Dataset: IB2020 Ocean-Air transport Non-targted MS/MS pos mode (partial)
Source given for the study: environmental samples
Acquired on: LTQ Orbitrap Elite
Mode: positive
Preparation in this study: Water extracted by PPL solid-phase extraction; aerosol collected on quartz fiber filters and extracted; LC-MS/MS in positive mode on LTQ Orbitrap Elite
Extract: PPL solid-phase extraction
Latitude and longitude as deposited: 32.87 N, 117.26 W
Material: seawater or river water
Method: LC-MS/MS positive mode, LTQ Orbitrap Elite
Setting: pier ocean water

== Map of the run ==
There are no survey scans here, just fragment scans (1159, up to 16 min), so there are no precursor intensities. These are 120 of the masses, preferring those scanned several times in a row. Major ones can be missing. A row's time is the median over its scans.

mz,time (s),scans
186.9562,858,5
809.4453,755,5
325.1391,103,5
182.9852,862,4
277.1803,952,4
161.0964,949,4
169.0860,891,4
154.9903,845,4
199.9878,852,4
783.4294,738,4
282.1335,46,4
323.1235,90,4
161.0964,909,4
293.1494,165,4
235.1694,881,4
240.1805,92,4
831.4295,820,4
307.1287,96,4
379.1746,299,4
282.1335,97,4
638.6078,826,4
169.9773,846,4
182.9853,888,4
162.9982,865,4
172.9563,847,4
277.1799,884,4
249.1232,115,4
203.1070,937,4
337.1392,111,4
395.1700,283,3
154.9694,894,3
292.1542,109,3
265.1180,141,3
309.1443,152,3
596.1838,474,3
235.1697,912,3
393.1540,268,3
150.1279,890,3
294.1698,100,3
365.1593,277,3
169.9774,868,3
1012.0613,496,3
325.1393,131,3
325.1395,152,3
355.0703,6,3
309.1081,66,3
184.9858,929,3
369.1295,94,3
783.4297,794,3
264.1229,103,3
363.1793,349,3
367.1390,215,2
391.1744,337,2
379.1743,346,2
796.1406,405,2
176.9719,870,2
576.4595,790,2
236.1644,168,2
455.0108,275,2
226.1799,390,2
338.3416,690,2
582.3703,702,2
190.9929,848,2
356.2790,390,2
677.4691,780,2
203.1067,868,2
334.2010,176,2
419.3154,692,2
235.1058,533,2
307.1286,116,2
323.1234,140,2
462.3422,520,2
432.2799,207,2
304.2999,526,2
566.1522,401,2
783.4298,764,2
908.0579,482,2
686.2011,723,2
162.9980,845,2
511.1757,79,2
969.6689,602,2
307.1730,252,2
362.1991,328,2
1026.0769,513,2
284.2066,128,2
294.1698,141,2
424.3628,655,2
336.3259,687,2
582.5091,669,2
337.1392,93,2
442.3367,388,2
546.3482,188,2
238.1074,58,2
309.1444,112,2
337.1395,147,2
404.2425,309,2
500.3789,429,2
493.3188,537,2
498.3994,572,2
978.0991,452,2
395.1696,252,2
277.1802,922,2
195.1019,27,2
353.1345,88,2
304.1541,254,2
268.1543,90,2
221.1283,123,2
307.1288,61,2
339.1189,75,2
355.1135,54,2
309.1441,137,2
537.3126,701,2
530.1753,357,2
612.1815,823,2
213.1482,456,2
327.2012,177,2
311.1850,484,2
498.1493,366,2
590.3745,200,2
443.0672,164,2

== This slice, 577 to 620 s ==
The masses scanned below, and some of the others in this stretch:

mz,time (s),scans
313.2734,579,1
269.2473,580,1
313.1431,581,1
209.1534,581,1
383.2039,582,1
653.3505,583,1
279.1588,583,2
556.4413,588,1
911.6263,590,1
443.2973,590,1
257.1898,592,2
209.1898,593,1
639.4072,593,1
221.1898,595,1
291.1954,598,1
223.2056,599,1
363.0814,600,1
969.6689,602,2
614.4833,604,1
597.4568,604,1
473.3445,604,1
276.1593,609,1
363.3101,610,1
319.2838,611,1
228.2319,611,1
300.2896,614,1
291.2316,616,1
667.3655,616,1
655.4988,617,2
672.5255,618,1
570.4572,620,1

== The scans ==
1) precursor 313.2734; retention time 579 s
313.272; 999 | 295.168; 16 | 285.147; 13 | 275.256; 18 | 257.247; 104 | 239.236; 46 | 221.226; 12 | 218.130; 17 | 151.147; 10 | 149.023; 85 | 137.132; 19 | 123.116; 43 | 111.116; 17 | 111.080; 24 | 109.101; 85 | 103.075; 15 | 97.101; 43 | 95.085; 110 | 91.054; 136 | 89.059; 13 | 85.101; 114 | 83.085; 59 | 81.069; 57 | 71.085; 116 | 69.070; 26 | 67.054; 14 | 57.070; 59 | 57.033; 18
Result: Likely the lipid MG 16:0 (C19H38O4, [M+H-H2O]+).
Peaks: m/z 57.033 C3H5O+; m/z 57.070 C4H9+; m/z 67.054 C5H7+; m/z 69.070 C5H9+; m/z 71.085 C5H11+; m/z 81.069 C6H9+; m/z 83.085 C6H11+; m/z 85.101 C6H13+; m/z 91.054 C7H7+; m/z 95.085 C7H11+; m/z 97.101 C7H13+; m/z 103.075 C5H11O2+; m/z 109.101 C8H13+; m/z 111.080 C7H11O+; m/z 111.116 C8H15+; m/z 123.116 C9H15+; m/z 137.132 C10H17+; m/z 151.147 C11H19+; m/z 221.226 C16H29+; m/z 239.236 C16H31O+; m/z 257.247 C16H33O2+; m/z 275.256 C16H35O3+; m/z 313.272 precursor

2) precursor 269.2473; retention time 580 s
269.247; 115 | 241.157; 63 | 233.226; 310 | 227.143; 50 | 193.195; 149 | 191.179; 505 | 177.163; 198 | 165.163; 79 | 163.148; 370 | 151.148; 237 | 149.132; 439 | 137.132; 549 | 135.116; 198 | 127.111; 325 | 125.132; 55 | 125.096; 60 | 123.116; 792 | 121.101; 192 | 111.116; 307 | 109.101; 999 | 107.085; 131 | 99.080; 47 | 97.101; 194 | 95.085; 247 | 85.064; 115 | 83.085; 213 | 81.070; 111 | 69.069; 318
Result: C17H33O2+; most likely C17H32O2 as [M+H]+. No structure assigned.
Peaks: m/z 69.069 C5H9+; m/z 81.070 C6H9+; m/z 83.085 C6H11+; m/z 85.064 C5H9O+; m/z 95.085 C7H11+; m/z 97.101 C7H13+; m/z 99.080 C6H11O+; m/z 107.085 C8H11+; m/z 109.101 C8H13+; m/z 111.116 C8H15+; m/z 121.101 C9H13+; m/z 123.116 C9H15+; m/z 125.096 C8H13O+; m/z 125.132 C9H17+; m/z 127.111 C8H15O+; m/z 135.116 C10H15+; m/z 137.132 C10H17+; m/z 151.148 C11H19+; m/z 165.163 C12H21+; m/z 191.179 C14H23+; m/z 193.195 C14H25+; m/z 233.226 C17H29+; m/z 269.247 precursor
Possible structures for C17H32O2 [M+H]+ (probability): CC(O)CC1C(C)(O)CCC2C(C)(C)CCCC21C: 0.12; CC1CC(C)(C)C2CCC(C)(O)C(CCO)C2(C)C1: 0.03; other: 0.85

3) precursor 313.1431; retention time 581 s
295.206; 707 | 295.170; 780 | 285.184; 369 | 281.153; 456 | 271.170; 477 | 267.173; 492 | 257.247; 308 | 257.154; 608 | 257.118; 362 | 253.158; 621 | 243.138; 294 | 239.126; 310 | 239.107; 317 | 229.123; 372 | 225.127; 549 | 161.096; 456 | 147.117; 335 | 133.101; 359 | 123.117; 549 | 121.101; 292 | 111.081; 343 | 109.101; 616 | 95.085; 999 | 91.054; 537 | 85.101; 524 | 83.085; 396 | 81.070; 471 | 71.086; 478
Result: The ion is C19H21O4+.
Peaks: m/z 71.086 C5H11+; m/z 81.070 C6H9+; m/z 83.085 C6H11+; m/z 85.101 C6H13+; m/z 91.054 C7H7+; m/z 95.085 C7H11+; m/z 109.101 C8H13+; m/z 111.081 C7H11O+; m/z 121.101 C9H13+; m/z 123.117 C9H15+; m/z 133.101 C10H13+; m/z 147.117 C11H15+; m/z 161.096 C11H13O+; m/z 225.127 C16H17O+; m/z 239.107 C16H15O2+; m/z 243.138 C16H19O2+

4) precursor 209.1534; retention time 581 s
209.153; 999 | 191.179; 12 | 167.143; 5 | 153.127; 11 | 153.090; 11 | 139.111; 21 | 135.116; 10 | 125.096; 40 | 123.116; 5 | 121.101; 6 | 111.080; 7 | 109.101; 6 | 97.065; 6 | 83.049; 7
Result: The ion is C13H21O2+.
Peaks: m/z 83.049 C5H7O+; m/z 97.065 C6H9O+; m/z 109.101 C8H13+; m/z 111.080 C7H11O+; m/z 121.101 C9H13+; m/z 123.116 C9H15+; m/z 125.096 C8H13O+; m/z 135.116 C10H15+; m/z 139.111 C9H15O+; m/z 153.090 C9H13O2+; m/z 153.127 C10H17O+; m/z 167.143 C11H19O+; m/z 209.153 precursor

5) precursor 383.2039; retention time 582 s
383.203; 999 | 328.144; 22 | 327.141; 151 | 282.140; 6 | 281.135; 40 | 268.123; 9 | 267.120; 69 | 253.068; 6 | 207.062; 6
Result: Likely Tributyl citrate, CCCCOC(=O)CC(O)(CC(=O)OCCCC)C(=O)OCCCC (C18H32O7, [M+Na]+). Likely class: Carboxylic acids and derivatives.
Peaks: m/z 207.062 C9H12NaO4+; m/z 267.120 C12H20NaO5+; m/z 281.135 C13H22NaO5+; m/z 327.141 C14H24NaO7+; m/z 383.203 precursor
Possible structures for C18H32O7 [M+Na]+ (probability): Tributyl citrate, CCCCOC(=O)CC(O)(CC(=O)OCCCC)C(=O)OCCCC: 0.86; tris(2-methylpropyl) 2-hydroxypropane-1,2,3-tricarboxylate, CC(C)COC(=O)CC(O)(CC(=O)OCC(C)C)C(=O)OCC(C)C: 0.06; other: 0.08

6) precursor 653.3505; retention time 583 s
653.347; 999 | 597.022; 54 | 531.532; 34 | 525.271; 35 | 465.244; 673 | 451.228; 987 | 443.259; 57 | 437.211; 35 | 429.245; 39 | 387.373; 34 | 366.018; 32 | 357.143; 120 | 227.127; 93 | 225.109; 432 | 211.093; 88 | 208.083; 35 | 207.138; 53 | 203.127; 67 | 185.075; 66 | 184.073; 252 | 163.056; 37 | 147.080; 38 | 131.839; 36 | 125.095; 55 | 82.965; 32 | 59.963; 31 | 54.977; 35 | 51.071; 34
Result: C32H54NaO12+; most likely C32H54O12 as [M+Na]+. No structure assigned.
Peaks: m/z 125.095 C8H13O+; m/z 203.127 C10H19O4+; m/z 211.093 C9H16NaO4+; m/z 225.109 C10H18NaO4+; m/z 227.127 C12H19O4+; m/z 443.259 C21H40NaO8+; m/z 451.228 C22H36NaO8+; m/z 465.244 C23H38NaO8+; m/z 653.347 precursor

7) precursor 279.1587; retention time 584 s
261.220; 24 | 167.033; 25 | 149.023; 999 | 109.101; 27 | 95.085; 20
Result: [M+H]+ of C16H22O4; a weak lead is Dibutyl phthalate, CCCCOC(=O)c1ccccc1C(=O)OCCCC or something close to it. Likely class: Benzene and substituted derivatives.
Peaks: m/z 149.023 C8H5O3+

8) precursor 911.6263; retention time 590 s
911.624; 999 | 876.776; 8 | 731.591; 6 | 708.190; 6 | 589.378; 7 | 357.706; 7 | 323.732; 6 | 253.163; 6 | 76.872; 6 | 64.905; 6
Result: The ion is C45H92NaO16+. Another ion of the same compound would help confirm this.

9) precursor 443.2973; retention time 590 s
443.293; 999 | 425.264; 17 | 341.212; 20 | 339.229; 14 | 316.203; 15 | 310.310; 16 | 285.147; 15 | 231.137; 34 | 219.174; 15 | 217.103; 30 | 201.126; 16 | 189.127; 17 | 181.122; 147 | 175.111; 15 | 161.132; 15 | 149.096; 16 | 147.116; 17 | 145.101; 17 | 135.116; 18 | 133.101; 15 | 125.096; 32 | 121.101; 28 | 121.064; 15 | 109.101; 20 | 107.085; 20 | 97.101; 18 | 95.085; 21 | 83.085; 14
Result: Ranked ion formulas (unconfirmed): C28H43O2S+ 0.69; C22H44NaO7+ 0.17. Under C28H43O2S+: fragments: 231.137 C15H19O2+, 219.174 C15H23O+, 217.103 C14H17S+, 201.126 C14H17O+, 189.127 C13H17O+, 181.122 C11H17O2+, 175.111 C12H15O+, 161.132 C12H17+, 149.096 C10H13O+, 147.116 C11H15+, 145.101 C11H13+, 135.116 C10H15+, 133.101 C10H13+, 125.096 C8H13O+, 121.101 C9H13+, 121.064 C8H9O+, 109.101 C8H13+, 107.085 C8H11+, 97.101 C7H13+, 95.085 C7H11+, 83.085 C6H11+. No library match.

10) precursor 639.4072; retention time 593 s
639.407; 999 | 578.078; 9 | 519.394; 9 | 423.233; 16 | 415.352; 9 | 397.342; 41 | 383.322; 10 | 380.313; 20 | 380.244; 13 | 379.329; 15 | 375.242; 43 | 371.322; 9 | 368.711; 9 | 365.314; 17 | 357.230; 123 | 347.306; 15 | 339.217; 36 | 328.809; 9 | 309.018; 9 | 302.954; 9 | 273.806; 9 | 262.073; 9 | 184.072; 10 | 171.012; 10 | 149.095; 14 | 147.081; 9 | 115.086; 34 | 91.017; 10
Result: The ion is C33H60NaO10+. Another ion of the same compound would help confirm this.

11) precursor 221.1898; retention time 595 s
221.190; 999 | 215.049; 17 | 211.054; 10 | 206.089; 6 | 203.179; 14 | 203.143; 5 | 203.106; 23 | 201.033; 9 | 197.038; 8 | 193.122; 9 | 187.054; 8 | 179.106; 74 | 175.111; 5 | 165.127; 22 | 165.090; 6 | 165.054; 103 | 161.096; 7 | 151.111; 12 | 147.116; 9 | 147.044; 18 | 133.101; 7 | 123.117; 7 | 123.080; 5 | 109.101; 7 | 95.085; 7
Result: C15H25O+; most likely C15H24O as [M+H]+. No structure assigned.

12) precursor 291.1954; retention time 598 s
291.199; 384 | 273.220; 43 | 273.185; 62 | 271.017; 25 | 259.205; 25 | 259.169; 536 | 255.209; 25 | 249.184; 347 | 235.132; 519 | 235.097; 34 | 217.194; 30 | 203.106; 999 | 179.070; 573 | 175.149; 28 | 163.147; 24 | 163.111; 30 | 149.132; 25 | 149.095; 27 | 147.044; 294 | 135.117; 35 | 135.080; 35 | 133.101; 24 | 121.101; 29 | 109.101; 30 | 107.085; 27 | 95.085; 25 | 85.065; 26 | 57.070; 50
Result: The ion is C18H27O3+. Likely class: Cinnamic acids and derivatives.
Peaks: m/z 57.070 C4H9+; m/z 147.044 C9H7O2+; m/z 179.070 C10H11O3+; m/z 203.106 C13H15O2+; m/z 235.132 C14H19O3+; m/z 249.184 C16H25O2+; m/z 259.169 C17H23O2+; m/z 273.185 C18H25O2+

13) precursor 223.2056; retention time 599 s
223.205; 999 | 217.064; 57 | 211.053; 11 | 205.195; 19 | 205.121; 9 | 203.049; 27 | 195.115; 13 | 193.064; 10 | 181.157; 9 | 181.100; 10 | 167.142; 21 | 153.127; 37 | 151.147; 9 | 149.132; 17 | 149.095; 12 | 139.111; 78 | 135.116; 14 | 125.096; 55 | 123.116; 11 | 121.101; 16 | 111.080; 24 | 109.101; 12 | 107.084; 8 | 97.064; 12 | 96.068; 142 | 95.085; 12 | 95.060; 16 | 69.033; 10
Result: C15H27O+; most likely C15H26O as [M+H]+. No structure assigned.
Peaks: m/z 69.033 C4H5O+; m/z 95.085 C7H11+; m/z 97.064 C6H9O+; m/z 107.084 C8H11+; m/z 109.101 C8H13+; m/z 111.080 C7H11O+; m/z 121.101 C9H13+; m/z 123.116 C9H15+; m/z 125.096 C8H13O+; m/z 135.116 C10H15+; m/z 139.111 C9H15O+; m/z 149.132 C11H17+; m/z 151.147 C11H19+; m/z 153.127 C10H17O+; m/z 167.142 C11H19O+; m/z 181.157 C12H21O+; m/z 205.195 C15H25+; m/z 223.205 precursor

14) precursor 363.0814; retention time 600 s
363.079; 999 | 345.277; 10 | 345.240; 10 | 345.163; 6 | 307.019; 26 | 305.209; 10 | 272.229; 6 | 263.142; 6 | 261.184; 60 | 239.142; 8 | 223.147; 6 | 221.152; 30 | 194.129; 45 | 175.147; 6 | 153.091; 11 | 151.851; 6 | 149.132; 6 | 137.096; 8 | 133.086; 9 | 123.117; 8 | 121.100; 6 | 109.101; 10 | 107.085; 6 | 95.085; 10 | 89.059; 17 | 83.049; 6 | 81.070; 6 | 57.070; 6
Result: Precursor loses C4H8 to 307.019. Fragments with one fitting formula: 153.091 C9H13O2+, 149.132 C11H17+, 133.086 C6H13O3+, 123.117 C9H15+, 121.100 C9H13+, 109.101 C8H13+, 107.085 C8H11+, 95.085 C7H11+, 89.059 C4H9O2+, 83.049 C5H7O+, 81.070 C6H9+, 57.070 C4H9+. Commonly read as 133.086 (polyethylene glycol unit), 89.059 (polyethylene glycol unit), though other structures fit. No confident formula. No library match.

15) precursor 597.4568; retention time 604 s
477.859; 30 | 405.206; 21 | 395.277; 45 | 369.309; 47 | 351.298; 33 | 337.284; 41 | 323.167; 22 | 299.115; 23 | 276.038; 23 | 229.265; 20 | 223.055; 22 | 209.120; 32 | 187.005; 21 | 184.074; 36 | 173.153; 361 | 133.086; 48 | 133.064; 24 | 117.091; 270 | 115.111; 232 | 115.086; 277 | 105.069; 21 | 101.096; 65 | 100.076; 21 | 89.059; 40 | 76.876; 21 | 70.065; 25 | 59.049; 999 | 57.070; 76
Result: C31H65O10+; most likely C31H64O10 as [M+H]+. No structure assigned. Likely class: Organooxygen compounds.
Peaks: m/z 57.070 C4H9+; m/z 59.049 C3H7O+; m/z 101.096 C6H13O+; m/z 115.111 C7H15O+; m/z 117.091 C6H13O2+; m/z 133.086 C6H13O3+; m/z 173.153 C10H21O2+
Possible structures for C31H64O10 [M+H]+ (probability): CCCCOC(C)COC(C)COC(C)COC(C)COC(C)COC(C)COC(C)COC(C)COC(C)CO: 0.19; CCCCOCC(C)OCC(C)OCC(C)OCC(C)OCC(C)OCC(C)OCC(C)OCC(C)OCC(C)O: 0.13; other: 0.68

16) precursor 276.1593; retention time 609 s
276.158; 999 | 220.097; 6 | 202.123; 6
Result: C16H22NO3+; most likely C16H21NO3 as [M+H]+. No structure assigned.
Peaks: m/z 202.123 C13H16NO+; m/z 220.097 C12H14NO3+; m/z 276.158 precursor

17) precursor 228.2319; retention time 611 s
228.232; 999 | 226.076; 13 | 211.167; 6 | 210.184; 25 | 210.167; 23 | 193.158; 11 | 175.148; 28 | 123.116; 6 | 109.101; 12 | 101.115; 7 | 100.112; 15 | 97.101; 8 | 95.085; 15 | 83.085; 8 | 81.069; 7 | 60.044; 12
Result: Best ion formula, uncertain: C14H30NO+.

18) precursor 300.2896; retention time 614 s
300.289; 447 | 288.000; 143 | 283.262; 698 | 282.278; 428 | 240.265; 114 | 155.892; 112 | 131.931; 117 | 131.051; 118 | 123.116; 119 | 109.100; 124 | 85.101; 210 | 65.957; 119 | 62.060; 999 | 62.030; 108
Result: Fragments are those of a N-acylethanolamine. Mass fits NAE 16:0, C18H37NO2, as [M+H]+.
Peaks: m/z 62.060 C2H8NO+; m/z 85.101 C6H13+; m/z 109.100 C8H13+; m/z 123.116 C9H15+; m/z 282.278 C18H36NO+; m/z 283.262 C18H35O2+; m/z 300.289 precursor

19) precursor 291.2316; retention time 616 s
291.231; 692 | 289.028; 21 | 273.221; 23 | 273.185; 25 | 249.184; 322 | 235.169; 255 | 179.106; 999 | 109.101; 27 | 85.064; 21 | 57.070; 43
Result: The ion is C19H31O2+.
Peaks: m/z 57.070 C4H9+; m/z 179.106 C11H15O2+; m/z 235.169 C15H23O2+; m/z 249.184 C16H25O2+; m/z 291.231 precursor

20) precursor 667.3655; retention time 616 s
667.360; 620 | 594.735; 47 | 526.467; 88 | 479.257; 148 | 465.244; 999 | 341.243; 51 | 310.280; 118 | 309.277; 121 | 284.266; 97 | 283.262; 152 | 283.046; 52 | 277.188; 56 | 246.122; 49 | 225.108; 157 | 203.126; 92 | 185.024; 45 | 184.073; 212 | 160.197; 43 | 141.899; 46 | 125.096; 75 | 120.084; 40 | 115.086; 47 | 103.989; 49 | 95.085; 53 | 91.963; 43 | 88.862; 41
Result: C33H56NaO12+; most likely C33H56O12 as [M+Na]+. No structure assigned. Likely class: Glycerolipids.
Peaks: m/z 95.085 C7H11+; m/z 125.096 C8H13O+; m/z 203.126 C10H19O4+; m/z 225.108 C10H18NaO4+; m/z 283.262 C18H35O2+; m/z 309.277 C20H37O2+; m/z 465.244 C23H38NaO8+; m/z 667.360 precursor
Possible structures for C33H56O12 [M+Na]+ (probability): COC(=O)CCCCCCCC(=O)OCC(COC(=O)CCCCCCCC(=O)OC)OC(=O)CCCCCCCC(=O)OC (in silico): 0.18; other: 0.82

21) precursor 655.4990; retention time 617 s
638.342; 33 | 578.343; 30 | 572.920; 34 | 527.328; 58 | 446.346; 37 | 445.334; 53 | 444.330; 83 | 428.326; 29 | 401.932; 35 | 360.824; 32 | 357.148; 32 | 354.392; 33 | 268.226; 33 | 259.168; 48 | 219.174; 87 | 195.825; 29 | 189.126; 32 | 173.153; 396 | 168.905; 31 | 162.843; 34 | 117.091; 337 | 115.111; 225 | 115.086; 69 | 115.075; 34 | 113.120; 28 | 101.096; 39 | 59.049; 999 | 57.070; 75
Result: C34H71O11+; most likely C34H70O11 as [M+H]+. No structure assigned. Likely class: Organooxygen compounds.
Peaks: m/z 57.070 C4H9+; m/z 59.049 C3H7O+; m/z 115.111 C7H15O+; m/z 117.091 C6H13O2+; m/z 173.153 C10H21O2+; m/z 219.174 C15H23O+; m/z 259.168 C17H23O2+
Possible structures for C34H70O11 [M+H]+ (probability): CCCCOC(C)COC(C)COC(C)COC(C)COC(C)COC(C)COC(C)COC(C)COC(C)COC(C)CO: 0.26; CCCCOCC(C)OCC(C)OCC(C)OCC(C)OCC(C)OCC(C)OCC(C)OCC(C)OCC(C)OCC(C)O (in silico): 0.08; other: 0.66

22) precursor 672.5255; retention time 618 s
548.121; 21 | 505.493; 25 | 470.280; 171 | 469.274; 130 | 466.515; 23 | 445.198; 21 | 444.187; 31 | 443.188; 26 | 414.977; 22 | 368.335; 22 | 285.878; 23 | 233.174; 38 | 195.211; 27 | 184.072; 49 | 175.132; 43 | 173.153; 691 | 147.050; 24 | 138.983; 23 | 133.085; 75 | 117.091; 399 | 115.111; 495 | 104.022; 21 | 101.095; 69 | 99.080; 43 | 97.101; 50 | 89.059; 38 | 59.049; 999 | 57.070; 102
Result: Appears at about the same time as scan 21, and together they fit one molecule, C34H70O11, as [M+H]+ there and [M+NH4]+ here. So this ion is probably C34H74NO11+.
Peaks: m/z 57.070 C4H9+; m/z 59.049 C3H7O+; m/z 97.101 C7H13+; m/z 99.080 C6H11O+; m/z 101.095 C6H13O+; m/z 115.111 C7H15O+; m/z 117.091 C6H13O2+; m/z 133.085 C6H13O3+; m/z 173.153 C10H21O2+; m/z 175.132 C9H19O3+
Possible structures for C34H70O11 [M+NH4]+ (probability): CCCCOC(C)COC(C)COC(C)COC(C)COC(C)COC(C)COC(C)COC(C)COC(C)COC(C)CO: 0.20; CCCCOCC(C)OCC(C)OCC(C)OCC(C)OCC(C)OCC(C)OCC(C)OCC(C)OCC(C)OCC(C)O (in silico): 0.18; other: 0.62

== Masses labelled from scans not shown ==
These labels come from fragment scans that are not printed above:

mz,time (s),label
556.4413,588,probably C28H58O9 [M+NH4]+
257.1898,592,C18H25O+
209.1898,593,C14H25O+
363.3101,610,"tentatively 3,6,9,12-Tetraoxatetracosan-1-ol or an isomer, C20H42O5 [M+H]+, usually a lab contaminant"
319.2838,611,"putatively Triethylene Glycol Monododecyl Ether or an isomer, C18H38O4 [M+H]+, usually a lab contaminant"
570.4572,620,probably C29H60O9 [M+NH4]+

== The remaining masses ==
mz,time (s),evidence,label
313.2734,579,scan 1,"likely MG 16:0, C19H38O4 [M+H-H2O]+"
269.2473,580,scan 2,probably C17H32O2 [M+H]+
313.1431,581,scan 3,C19H21O4+
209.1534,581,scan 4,C13H21O2+
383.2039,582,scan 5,"likely Tributyl citrate, C18H32O7 [M+Na]+, usually a lab contaminant"
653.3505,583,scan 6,probably C32H54O12 [M+Na]+
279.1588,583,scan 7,"tentatively Dibutyl phthalate or an isomer, C16H22O4 [M+H]+, usually a lab contaminant"
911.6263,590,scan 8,probably C45H92NaO16+
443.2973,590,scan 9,not assigned
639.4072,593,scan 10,probably C33H60NaO10+
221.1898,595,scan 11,probably C15H24O [M+H]+
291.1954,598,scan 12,C18H27O3+
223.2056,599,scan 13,probably C15H26O [M+H]+
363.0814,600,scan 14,not assigned
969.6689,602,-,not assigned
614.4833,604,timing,probably [M+NH4]+ of the molecule that gives 597.4568 (C31H64O10)
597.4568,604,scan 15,probably C31H64O10 [M+H]+
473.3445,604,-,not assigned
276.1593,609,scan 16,probably C16H21NO3 [M+H]+
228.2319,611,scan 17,tentatively C14H30NO+
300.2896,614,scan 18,"NAE 16:0, C18H37NO2 [M+H]+"
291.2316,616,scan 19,C19H31O2+
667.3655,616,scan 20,probably C33H56O12 [M+Na]+
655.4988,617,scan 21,probably C34H70O11 [M+H]+
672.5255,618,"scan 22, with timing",probably [M+NH4]+ of the molecule that gives 655.4988 (C34H70O11)

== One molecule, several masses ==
- At 604 s, 2 masses probably come from one molecule, C31H64O10: 597.4568 [M+H]+ and 614.4833 [M+NH4]+.
- At 617 s, 2 masses probably come from one molecule, C34H70O11: 655.4988 [M+H]+ and 672.5255 [M+NH4]+.